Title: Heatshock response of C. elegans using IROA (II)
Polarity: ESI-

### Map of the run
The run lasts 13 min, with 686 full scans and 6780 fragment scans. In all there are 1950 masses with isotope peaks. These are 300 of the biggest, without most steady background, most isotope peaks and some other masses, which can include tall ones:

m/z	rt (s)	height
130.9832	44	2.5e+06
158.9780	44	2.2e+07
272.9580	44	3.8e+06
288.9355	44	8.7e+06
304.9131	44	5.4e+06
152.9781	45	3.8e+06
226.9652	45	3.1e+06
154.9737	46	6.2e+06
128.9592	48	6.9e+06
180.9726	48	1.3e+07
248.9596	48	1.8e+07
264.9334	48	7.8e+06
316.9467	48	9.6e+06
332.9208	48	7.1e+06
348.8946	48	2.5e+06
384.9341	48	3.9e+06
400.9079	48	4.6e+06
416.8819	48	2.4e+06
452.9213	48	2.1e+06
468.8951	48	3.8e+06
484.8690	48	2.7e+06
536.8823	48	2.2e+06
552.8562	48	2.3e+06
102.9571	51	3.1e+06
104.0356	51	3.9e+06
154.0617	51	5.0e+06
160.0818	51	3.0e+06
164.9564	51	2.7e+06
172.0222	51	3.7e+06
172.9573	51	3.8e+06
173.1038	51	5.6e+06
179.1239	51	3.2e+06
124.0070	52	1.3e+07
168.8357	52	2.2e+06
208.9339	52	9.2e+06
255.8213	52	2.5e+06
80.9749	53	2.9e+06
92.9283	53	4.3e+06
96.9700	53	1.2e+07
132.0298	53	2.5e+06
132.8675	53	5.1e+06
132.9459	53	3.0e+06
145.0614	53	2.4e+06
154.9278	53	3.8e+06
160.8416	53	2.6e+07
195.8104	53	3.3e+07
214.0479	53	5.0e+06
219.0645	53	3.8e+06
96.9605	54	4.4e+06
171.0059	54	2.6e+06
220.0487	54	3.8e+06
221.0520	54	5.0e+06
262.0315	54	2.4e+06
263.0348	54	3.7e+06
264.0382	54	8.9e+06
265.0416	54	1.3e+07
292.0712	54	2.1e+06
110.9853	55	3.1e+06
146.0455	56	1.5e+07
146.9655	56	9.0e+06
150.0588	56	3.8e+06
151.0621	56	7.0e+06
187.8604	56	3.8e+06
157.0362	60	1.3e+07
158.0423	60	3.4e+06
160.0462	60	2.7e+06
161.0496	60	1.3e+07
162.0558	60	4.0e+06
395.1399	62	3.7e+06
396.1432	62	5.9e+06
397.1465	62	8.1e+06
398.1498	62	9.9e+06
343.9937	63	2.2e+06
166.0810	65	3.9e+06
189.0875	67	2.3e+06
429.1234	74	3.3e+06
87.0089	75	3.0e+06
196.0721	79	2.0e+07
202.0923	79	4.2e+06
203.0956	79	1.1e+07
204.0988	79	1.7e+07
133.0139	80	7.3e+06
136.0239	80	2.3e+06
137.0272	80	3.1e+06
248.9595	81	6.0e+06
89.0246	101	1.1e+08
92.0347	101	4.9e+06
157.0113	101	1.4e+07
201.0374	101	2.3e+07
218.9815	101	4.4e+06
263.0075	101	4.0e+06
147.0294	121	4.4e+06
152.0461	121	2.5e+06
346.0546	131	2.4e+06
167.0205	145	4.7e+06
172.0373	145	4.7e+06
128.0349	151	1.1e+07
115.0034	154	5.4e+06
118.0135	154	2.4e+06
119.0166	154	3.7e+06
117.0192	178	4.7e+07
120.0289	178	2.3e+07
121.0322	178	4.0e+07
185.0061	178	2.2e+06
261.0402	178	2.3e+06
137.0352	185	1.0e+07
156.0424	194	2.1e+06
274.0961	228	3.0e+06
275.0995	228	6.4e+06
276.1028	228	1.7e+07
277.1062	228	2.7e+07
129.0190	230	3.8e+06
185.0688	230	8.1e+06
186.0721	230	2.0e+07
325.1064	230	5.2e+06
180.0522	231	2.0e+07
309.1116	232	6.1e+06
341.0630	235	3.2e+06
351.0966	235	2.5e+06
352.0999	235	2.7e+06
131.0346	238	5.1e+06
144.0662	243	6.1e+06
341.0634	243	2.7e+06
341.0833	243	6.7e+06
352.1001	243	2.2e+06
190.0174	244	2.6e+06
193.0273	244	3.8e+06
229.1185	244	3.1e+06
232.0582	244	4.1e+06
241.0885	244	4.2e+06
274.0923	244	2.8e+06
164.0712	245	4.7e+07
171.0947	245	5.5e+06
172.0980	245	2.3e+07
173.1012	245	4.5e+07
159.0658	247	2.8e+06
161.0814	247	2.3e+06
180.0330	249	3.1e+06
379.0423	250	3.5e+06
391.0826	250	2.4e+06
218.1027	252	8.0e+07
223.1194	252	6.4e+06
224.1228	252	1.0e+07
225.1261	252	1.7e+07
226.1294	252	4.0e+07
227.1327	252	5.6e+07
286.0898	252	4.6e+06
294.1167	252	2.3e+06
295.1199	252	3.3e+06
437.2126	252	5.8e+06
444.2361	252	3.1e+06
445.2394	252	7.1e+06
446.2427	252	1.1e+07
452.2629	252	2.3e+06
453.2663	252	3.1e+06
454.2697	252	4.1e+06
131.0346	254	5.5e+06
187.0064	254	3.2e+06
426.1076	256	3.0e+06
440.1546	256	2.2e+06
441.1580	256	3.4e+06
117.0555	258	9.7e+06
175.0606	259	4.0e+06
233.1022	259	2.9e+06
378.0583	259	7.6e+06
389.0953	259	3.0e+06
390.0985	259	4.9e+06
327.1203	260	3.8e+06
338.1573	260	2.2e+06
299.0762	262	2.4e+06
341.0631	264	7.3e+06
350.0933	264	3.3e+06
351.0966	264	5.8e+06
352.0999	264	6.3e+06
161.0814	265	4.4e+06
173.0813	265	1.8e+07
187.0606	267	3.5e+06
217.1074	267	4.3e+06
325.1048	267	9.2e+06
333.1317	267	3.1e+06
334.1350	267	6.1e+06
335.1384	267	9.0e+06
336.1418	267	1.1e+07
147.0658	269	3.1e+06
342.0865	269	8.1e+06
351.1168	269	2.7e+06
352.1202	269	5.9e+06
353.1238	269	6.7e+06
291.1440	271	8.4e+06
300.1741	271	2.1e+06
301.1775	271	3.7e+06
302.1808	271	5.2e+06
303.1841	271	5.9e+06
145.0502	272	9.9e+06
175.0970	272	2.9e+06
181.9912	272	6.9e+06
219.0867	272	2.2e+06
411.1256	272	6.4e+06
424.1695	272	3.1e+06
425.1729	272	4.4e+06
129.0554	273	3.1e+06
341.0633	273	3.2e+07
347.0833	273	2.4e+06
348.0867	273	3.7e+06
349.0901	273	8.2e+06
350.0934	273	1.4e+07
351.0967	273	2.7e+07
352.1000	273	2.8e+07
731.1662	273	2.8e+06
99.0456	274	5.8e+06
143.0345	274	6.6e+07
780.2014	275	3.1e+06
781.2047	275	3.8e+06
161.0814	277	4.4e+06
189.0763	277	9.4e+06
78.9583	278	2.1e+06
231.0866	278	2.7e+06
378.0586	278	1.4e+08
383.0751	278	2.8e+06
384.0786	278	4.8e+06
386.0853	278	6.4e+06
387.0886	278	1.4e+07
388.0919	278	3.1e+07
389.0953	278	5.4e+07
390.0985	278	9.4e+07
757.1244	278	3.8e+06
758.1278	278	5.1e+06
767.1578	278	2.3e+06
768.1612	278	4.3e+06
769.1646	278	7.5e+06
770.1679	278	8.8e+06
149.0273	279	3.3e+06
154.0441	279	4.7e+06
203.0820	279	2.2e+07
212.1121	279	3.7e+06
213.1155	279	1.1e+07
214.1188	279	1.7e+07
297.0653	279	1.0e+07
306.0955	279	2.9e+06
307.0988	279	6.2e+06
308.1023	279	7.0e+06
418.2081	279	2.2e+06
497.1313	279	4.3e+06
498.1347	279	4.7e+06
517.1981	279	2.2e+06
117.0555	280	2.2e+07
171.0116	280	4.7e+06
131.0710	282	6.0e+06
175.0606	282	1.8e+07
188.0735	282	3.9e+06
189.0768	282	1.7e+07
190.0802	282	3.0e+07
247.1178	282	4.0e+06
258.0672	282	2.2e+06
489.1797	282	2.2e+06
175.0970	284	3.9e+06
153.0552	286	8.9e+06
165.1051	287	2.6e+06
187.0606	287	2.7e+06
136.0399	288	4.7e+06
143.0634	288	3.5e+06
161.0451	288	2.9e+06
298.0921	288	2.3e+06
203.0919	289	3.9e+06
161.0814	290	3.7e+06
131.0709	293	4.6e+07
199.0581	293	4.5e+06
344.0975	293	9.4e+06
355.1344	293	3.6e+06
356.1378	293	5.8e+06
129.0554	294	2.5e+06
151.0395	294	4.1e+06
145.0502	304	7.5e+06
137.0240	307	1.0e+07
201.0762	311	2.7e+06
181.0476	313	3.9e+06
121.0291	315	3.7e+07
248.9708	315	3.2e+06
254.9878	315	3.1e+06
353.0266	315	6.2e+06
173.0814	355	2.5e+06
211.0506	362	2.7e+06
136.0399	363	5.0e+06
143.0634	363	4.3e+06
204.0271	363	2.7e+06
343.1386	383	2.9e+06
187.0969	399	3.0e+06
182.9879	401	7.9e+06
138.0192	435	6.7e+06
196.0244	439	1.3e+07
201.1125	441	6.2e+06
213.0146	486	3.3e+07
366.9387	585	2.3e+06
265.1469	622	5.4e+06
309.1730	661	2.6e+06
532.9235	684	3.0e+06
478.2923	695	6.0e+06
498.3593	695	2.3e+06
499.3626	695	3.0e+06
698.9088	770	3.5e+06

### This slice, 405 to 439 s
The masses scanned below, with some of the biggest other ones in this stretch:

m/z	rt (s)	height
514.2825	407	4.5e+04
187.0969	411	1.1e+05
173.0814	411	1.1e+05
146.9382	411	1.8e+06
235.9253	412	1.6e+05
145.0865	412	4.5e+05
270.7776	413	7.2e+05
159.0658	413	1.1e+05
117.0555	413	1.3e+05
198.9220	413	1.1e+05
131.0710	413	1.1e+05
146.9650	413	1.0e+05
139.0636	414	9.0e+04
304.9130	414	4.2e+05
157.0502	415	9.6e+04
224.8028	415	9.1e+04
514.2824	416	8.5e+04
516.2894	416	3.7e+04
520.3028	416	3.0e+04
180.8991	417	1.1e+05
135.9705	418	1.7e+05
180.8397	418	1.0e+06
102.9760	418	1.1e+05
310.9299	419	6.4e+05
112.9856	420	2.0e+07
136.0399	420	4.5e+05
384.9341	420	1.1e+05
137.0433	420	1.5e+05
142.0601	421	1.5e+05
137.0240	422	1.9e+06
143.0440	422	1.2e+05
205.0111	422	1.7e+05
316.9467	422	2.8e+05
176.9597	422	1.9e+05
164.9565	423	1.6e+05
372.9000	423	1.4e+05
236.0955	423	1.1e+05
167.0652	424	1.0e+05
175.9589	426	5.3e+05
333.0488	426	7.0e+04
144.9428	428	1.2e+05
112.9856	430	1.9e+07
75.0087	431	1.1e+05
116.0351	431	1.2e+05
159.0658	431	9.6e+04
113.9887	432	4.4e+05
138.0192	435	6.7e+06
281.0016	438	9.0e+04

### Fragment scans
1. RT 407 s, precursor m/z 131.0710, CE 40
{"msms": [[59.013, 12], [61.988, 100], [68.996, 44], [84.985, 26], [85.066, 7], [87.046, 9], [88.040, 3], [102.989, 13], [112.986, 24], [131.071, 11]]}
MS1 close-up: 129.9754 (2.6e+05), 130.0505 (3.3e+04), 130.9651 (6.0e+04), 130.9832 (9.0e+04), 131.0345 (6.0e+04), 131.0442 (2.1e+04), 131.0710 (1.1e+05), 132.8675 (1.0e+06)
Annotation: Composition C6H11O3-; not identified further. Some main peaks are unassigned, so the spectrum may be mixed. The spectrum may be mixed.

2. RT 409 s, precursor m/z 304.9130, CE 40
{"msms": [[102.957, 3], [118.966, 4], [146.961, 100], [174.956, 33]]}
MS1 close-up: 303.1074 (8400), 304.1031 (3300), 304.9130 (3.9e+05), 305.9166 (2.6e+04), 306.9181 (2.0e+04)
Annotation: Likely inorganic or metal-containing ion.

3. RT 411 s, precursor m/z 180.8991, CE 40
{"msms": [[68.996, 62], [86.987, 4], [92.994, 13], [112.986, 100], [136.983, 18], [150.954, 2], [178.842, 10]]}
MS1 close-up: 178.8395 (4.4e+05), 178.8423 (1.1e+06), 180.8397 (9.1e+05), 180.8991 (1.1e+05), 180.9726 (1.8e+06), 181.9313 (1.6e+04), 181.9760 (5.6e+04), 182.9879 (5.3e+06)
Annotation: Likely inorganic or metal-containing ion. The spectrum may be mixed.

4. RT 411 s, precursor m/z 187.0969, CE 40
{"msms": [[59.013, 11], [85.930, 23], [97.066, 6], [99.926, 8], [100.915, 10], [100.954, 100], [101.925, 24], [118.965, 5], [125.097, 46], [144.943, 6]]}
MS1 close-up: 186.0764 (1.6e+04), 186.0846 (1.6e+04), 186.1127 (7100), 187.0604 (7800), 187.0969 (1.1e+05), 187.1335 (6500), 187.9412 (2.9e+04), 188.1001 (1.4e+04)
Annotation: Composition C9H15O4-; not identified further. Some main peaks are unassigned, so the spectrum may be mixed.

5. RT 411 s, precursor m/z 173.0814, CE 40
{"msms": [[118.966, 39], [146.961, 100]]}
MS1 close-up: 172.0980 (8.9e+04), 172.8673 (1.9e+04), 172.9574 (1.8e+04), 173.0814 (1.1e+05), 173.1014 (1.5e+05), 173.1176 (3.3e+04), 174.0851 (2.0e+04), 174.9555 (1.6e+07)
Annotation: Ion formula probably C8H13O4-. Some main peaks are unassigned, so the spectrum may be mixed. The spectrum may be mixed.

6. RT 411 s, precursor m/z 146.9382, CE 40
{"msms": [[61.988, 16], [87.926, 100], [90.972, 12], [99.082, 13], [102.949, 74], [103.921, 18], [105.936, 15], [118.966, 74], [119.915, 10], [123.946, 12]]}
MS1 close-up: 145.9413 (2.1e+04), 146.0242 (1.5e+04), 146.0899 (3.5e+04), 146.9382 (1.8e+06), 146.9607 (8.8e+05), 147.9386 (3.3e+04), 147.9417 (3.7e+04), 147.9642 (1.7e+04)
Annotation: Likely inorganic or metal-containing ion.

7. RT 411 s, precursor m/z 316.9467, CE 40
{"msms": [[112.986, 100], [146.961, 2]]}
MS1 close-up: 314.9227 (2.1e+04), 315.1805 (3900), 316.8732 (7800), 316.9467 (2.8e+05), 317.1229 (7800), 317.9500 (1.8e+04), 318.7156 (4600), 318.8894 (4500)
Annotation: Likely inorganic or metal-containing ion.

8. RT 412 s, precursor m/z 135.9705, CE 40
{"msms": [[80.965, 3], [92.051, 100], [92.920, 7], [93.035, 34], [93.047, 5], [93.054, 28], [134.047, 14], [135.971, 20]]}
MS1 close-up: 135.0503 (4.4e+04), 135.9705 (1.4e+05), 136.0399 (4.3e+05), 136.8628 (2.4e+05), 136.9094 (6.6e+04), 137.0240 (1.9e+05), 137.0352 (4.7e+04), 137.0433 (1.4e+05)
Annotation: Ion formula probably C2H2NO4S-. This scan alone may not settle the call. Some main peaks are unassigned, so the spectrum may be mixed. The spectrum may be mixed.

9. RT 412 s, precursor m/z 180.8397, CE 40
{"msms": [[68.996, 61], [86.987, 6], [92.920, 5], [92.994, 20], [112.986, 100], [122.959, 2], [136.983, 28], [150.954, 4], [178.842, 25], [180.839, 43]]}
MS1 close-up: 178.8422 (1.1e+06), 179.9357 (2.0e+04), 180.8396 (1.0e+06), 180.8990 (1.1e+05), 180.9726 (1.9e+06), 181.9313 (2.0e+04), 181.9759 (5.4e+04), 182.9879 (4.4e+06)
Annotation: Likely inorganic or metal-containing ion. The spectrum may be mixed.

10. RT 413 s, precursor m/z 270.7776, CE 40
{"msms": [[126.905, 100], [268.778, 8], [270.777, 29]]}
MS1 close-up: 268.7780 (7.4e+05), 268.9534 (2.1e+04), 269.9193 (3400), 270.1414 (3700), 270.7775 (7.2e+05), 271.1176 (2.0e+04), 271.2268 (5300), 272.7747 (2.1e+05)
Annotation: Likely inorganic or metal-containing ion. This scan alone may not settle the call.

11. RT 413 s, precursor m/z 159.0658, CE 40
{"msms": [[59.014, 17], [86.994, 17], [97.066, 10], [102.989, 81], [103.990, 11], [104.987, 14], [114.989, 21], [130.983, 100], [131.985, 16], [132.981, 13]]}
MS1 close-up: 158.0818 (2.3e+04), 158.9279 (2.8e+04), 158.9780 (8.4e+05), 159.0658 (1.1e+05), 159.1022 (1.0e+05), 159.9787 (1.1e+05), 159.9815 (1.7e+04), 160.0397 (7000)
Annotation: Ion formula probably C7H11O4-. This spectrum alone may not be enough to confirm it. Some main peaks are unassigned, so the spectrum may be mixed. The spectrum may be mixed.

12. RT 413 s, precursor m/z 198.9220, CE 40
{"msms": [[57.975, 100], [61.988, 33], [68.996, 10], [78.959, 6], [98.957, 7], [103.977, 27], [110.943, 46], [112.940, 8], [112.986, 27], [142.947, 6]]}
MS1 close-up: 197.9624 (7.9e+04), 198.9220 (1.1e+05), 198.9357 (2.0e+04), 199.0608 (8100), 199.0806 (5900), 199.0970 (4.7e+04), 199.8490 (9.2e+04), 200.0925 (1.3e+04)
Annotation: Likely inorganic or metal-containing ion.

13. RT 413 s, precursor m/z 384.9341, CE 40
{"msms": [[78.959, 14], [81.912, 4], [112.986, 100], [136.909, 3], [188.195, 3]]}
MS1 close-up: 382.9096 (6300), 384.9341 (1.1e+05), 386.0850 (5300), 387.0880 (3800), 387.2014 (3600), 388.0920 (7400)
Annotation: Probably not a sample metabolite as such: salt cluster ion, C6O6F9Na2-. This scan alone may not settle the call.

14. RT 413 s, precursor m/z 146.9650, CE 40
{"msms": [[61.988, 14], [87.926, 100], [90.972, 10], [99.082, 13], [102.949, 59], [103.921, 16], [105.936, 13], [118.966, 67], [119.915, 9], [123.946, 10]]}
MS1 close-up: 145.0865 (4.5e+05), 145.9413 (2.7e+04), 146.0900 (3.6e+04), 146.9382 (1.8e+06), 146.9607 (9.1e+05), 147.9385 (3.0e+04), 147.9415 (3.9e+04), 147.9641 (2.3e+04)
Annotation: Likely inorganic or metal-containing ion. The spectrum may be mixed.

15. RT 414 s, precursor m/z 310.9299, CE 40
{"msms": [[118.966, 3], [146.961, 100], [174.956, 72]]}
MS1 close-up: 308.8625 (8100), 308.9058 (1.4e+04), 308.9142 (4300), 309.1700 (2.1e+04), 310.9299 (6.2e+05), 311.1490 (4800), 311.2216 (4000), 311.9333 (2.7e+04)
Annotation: Likely inorganic or metal-containing ion.

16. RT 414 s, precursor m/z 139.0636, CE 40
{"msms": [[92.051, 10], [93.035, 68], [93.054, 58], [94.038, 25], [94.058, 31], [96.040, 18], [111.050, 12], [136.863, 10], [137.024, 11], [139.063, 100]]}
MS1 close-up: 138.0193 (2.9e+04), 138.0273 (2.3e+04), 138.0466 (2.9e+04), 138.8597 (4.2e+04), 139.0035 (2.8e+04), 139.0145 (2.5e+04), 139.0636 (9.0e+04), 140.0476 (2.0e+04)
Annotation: No confident match or formula. The spectrum may be mixed.

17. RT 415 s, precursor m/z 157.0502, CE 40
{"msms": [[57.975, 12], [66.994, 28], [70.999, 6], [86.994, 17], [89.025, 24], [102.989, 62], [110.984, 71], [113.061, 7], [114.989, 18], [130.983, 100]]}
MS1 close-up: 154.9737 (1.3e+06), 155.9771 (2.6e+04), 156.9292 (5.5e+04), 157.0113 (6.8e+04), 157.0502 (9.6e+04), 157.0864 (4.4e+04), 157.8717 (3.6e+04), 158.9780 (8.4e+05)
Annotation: Ion formula probably C7H9O4-. Some main peaks are unassigned, so the spectrum may be mixed. The spectrum may be mixed.

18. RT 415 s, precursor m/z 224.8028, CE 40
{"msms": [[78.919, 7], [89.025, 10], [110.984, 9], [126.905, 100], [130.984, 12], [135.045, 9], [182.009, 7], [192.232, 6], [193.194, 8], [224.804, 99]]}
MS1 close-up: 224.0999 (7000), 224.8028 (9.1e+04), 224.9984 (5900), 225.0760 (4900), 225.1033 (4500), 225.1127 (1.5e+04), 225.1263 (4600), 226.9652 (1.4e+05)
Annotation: Likely inorganic or metal-containing ion.

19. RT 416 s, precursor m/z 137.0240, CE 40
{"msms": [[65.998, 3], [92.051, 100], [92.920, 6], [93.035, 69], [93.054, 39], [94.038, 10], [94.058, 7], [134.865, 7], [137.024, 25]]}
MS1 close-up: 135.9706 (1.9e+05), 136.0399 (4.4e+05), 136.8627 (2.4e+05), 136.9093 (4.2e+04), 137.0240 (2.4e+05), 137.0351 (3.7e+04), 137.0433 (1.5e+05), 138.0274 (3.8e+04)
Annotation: C7H5O3-; most likely C7H6O3 as [M-H]-. No structure assigned. The spectrum may be mixed.

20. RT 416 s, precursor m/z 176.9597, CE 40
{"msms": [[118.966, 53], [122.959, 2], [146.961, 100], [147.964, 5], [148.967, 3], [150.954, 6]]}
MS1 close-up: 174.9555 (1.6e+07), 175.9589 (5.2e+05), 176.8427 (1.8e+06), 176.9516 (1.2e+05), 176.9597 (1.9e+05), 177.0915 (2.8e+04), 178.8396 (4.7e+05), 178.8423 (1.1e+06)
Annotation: Likely inorganic or metal-containing ion. The spectrum may be mixed.

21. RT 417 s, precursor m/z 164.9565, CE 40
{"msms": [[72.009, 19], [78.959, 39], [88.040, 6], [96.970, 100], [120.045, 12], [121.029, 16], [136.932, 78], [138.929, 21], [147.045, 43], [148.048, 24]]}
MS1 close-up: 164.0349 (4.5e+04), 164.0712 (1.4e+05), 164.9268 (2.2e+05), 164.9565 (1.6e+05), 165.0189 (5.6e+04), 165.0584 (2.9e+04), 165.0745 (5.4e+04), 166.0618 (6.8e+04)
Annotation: Unassigned. The spectrum may be mixed.

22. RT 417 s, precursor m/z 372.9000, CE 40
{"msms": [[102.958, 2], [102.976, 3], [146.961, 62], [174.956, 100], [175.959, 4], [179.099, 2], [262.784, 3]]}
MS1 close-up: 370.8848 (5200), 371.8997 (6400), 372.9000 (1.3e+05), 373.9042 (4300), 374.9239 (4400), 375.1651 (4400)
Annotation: Likely inorganic or metal-containing ion.

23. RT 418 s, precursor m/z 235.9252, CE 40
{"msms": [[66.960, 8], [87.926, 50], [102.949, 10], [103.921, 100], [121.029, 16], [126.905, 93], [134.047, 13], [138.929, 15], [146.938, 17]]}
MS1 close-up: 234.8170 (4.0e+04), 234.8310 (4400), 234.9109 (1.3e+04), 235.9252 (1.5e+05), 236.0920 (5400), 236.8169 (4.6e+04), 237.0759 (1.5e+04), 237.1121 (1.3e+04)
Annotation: Likely inorganic or metal-containing ion.

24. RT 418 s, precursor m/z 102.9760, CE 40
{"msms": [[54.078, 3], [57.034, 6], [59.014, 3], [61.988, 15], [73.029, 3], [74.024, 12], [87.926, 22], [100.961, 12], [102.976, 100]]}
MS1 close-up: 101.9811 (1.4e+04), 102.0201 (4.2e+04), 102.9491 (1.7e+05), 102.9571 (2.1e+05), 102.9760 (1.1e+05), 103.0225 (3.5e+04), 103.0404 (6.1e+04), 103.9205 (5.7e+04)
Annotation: No confident match or formula. The spectrum may be mixed.

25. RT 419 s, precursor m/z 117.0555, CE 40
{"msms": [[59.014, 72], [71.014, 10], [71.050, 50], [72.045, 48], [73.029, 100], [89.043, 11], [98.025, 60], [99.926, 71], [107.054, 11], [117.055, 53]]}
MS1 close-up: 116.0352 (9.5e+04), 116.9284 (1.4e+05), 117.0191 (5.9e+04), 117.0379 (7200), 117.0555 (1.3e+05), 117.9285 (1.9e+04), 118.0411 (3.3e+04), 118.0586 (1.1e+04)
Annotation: Composition C5H9O3-; not identified further.
Annotated peaks: m/z 59.014 C2H3O2- | m/z 71.014 C3H3O2- | m/z 71.050 C4H7O- | m/z 73.029 C3H5O2- | m/z 117.055 precursor

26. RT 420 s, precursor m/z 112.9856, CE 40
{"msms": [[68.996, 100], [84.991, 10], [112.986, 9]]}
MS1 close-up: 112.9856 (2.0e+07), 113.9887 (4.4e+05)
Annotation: Composition C2F3O2-; not identified further. Possibly formed in the source.
Annotated peaks: m/z 68.996 CF3- | m/z 84.991 CF3O- | m/z 112.986 precursor

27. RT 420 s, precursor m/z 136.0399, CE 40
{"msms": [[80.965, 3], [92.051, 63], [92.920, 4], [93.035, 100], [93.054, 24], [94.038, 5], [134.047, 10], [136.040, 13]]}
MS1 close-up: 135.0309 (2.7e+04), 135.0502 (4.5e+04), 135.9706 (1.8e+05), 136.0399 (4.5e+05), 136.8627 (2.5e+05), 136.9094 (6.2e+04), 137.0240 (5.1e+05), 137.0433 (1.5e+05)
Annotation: Precursor loses HNCO to 93.035, CO2 to 92.051.

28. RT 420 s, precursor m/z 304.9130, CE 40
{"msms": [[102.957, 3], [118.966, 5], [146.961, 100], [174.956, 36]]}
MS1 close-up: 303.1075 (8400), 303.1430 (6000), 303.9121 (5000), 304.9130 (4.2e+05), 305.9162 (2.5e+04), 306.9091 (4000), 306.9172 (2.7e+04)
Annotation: Likely inorganic or metal-containing ion.

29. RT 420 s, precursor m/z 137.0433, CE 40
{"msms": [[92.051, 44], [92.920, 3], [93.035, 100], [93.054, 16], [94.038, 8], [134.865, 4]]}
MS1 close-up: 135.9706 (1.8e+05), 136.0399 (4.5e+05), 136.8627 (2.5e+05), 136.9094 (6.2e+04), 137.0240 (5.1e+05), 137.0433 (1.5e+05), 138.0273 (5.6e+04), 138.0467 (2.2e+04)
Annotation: C7H6NO2-; most likely C7H7NO2 as [M-H]-. No structure assigned. The selected precursor is its M+1 isotope peak. The spectrum may be mixed.

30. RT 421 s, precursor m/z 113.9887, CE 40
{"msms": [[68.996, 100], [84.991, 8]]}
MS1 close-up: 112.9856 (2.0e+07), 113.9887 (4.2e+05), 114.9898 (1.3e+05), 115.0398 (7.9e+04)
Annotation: Likely Trifluoroacetic acid, O=C(O)C(F)(F)F (C2HF3O2, [M-H]-). The selected precursor is its M+1 isotope peak.

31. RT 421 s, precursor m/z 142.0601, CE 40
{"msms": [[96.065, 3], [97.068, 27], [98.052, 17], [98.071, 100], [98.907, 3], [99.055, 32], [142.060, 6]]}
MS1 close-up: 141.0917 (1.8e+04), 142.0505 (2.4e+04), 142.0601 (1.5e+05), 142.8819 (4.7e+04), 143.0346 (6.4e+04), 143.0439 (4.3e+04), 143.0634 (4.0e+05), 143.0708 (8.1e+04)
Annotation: Precursor loses HNCO to 99.055, CO2 to 98.071.

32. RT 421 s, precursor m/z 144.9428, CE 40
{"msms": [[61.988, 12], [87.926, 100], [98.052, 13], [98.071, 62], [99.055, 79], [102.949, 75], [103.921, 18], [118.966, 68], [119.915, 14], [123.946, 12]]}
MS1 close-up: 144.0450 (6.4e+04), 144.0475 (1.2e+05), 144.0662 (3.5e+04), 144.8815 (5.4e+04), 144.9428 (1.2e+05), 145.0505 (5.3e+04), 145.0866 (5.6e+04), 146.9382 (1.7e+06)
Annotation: Likely inorganic or metal-containing ion. The spectrum may be mixed.

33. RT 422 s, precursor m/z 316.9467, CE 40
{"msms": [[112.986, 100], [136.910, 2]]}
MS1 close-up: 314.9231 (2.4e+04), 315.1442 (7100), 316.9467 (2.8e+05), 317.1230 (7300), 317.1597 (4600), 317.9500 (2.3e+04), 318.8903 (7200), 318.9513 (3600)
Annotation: Likely inorganic or metal-containing ion.

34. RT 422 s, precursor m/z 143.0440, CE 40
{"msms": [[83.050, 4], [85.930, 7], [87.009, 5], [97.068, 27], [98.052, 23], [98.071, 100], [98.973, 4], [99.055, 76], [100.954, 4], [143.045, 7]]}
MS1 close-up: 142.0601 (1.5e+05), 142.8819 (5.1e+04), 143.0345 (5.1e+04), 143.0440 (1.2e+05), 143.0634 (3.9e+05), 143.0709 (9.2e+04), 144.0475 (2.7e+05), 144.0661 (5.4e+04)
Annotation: Precursor loses CO2 to 99.055. The spectrum may be mixed.

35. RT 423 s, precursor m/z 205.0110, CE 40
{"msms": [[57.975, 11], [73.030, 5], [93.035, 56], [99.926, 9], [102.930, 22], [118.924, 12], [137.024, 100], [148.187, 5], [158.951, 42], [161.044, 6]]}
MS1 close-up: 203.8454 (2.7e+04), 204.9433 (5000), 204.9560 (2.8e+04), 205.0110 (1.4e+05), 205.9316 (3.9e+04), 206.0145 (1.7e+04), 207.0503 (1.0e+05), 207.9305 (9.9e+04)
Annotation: Elutes with scan 19, and together they fit one molecule, C7H6O3, as [M-H]- there and [M-H+HCOONa]- here. So this ion is probably C8H6NaO5-.
Annotated peaks: m/z 93.035 C6H5O- | m/z 137.024 C7H5O3-

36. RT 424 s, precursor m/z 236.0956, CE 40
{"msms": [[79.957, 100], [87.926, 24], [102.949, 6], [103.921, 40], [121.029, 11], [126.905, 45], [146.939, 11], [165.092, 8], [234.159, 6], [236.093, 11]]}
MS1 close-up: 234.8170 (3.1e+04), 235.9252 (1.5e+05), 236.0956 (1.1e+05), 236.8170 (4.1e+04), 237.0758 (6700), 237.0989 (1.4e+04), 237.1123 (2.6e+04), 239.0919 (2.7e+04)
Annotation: Ion formula probably C9H18NO4S-. This spectrum alone may not be enough to confirm it. The spectrum may be mixed.

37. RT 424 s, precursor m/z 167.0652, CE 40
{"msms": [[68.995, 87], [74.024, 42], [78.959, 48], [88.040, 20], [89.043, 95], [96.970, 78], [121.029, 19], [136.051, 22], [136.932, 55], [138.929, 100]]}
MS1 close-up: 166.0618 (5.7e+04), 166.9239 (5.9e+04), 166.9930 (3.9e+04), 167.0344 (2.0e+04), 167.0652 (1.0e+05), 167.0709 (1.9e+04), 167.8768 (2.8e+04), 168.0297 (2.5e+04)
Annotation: Unassigned. The spectrum may be mixed.

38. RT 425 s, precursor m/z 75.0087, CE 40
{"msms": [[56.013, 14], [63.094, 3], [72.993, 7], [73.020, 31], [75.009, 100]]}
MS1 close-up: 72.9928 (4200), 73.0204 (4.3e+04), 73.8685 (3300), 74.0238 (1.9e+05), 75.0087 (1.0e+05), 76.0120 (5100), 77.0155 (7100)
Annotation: Ion formula probably C2H3O3-.

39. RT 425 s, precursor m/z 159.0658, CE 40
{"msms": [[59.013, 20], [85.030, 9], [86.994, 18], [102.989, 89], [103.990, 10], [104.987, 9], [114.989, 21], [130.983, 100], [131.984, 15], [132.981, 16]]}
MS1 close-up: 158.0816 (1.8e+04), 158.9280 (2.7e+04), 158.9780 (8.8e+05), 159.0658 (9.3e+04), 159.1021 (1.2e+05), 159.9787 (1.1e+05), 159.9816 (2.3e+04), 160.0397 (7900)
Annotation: Ion formula probably C7H11O4-. This spectrum alone may not be enough to confirm it. Some main peaks are unassigned, so the spectrum may be mixed. The spectrum may be mixed.

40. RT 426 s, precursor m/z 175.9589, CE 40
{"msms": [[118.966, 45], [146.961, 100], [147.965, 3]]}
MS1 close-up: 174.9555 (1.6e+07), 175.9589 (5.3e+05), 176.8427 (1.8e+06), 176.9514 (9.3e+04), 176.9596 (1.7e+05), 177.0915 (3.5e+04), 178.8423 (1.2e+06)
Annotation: Likely inorganic or metal-containing ion.

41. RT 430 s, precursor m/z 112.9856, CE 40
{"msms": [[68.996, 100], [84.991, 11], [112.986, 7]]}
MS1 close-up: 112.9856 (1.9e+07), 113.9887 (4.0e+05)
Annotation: Composition C2F3O2-; not identified further. Class: Carboxylic acids and derivatives. Possibly formed in the source.
Annotated peaks: m/z 68.996 CF3- | m/z 84.991 CF3O- | m/z 112.986 precursor

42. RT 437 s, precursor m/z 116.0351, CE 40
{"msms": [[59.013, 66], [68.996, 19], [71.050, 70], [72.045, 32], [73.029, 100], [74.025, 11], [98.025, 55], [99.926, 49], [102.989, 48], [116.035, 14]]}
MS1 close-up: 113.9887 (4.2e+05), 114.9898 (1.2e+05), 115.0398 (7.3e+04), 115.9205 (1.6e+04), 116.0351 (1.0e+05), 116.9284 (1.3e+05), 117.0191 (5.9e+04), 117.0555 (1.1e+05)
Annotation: Composition C4H6NO3-; not identified further.
Annotated peaks: m/z 59.013 C2H3O2- | m/z 72.045 C3H6NO- | m/z 73.029 C3H5O2- | m/z 74.025 C2H4NO2- | m/z 98.025 C4H4NO2- | m/z 116.035 precursor

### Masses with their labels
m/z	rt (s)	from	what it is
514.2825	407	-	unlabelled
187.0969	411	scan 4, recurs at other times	probably C9H15O4- (the spectrum may be mixed) (perhaps background, or a peak's tail)
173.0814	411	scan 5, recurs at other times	tentatively C8H13O4- (the spectrum may be mixed) (perhaps background, or a peak's tail)
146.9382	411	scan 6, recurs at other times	probably an inorganic or metal-containing ion (perhaps background, or a peak's tail)
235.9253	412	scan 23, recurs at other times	probably an inorganic or metal-containing ion (perhaps background, or a peak's tail)
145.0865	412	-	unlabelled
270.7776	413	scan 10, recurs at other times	probably an inorganic or metal-containing ion (perhaps background, or a peak's tail)
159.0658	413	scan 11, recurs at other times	tentatively C7H11O4- (the spectrum may be mixed) (perhaps background, or a peak's tail)
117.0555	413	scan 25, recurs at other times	C5H9O3- (perhaps background, or a peak's tail)
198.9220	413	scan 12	probably an inorganic or metal-containing ion
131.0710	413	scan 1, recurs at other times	probably C6H11O3- (the spectrum may be mixed) (perhaps background, or a peak's tail)
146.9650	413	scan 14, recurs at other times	probably an inorganic or metal-containing ion (perhaps background, or a peak's tail)
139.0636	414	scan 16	unlabelled
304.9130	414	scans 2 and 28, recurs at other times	probably an inorganic or metal-containing ion (perhaps background, or a peak's tail)
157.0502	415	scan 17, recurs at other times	tentatively C7H9O4- (the spectrum may be mixed) (perhaps background, or a peak's tail)
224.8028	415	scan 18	probably an inorganic or metal-containing ion
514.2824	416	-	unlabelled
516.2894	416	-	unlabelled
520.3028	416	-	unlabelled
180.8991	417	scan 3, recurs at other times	probably an inorganic or metal-containing ion (perhaps background, or a peak's tail)
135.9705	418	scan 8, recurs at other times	tentatively C2H2NO4S- (the spectrum may be mixed) (perhaps background, or a peak's tail)
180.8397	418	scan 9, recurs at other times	probably an inorganic or metal-containing ion (perhaps background, or a peak's tail)
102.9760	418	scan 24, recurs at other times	unlabelled (perhaps background, or a peak's tail)
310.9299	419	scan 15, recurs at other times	probably an inorganic or metal-containing ion (perhaps background, or a peak's tail)
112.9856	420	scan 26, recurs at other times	C2F3O2- (perhaps background, or a peak's tail)
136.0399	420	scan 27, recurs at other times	unlabelled (perhaps background, or a peak's tail)
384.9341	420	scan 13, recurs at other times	probably a salt cluster ion (perhaps background, or a peak's tail)
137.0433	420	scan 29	perhaps an isotope peak of C7H6NO2-
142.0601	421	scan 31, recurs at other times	unlabelled (perhaps background, or a peak's tail)
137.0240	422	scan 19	probably C7H6O3 [M-H]- (the spectrum may be mixed)
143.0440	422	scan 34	unlabelled
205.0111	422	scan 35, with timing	probably [M-H+HCOONa]- of the molecule that gives 137.0240 (C7H6O3)
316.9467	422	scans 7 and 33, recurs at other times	probably an inorganic or metal-containing ion (perhaps background, or a peak's tail)
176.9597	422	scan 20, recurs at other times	probably an inorganic or metal-containing ion (perhaps background, or a peak's tail)
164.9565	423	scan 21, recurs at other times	unlabelled (perhaps background, or a peak's tail)
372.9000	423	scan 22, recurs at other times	probably an inorganic or metal-containing ion (perhaps background, or a peak's tail)
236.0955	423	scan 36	tentatively C9H18NO4S- (the spectrum may be mixed)
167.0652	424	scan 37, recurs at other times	unlabelled (perhaps background, or a peak's tail)
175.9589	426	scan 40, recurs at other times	probably an inorganic or metal-containing ion (perhaps background, or a peak's tail)
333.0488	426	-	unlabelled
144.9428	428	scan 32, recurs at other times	probably an inorganic or metal-containing ion (perhaps background, or a peak's tail)
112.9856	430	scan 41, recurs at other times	C2F3O2- (perhaps background, or a peak's tail)
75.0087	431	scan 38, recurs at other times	tentatively C2H3O3- (perhaps background, or a peak's tail)
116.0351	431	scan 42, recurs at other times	C4H6NO3- (perhaps background, or a peak's tail)
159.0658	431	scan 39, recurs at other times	tentatively C7H11O4- (the spectrum may be mixed) (perhaps background, or a peak's tail)
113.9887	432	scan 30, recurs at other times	perhaps an isotope peak of C2F3O2- (perhaps background, or a peak's tail)
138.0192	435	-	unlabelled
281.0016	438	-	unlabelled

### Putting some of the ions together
- At 422 s, 2 masses probably come from one molecule, C7H6O3: 137.0240 [M-H]- and 205.0111 [M-H+HCOONa]-.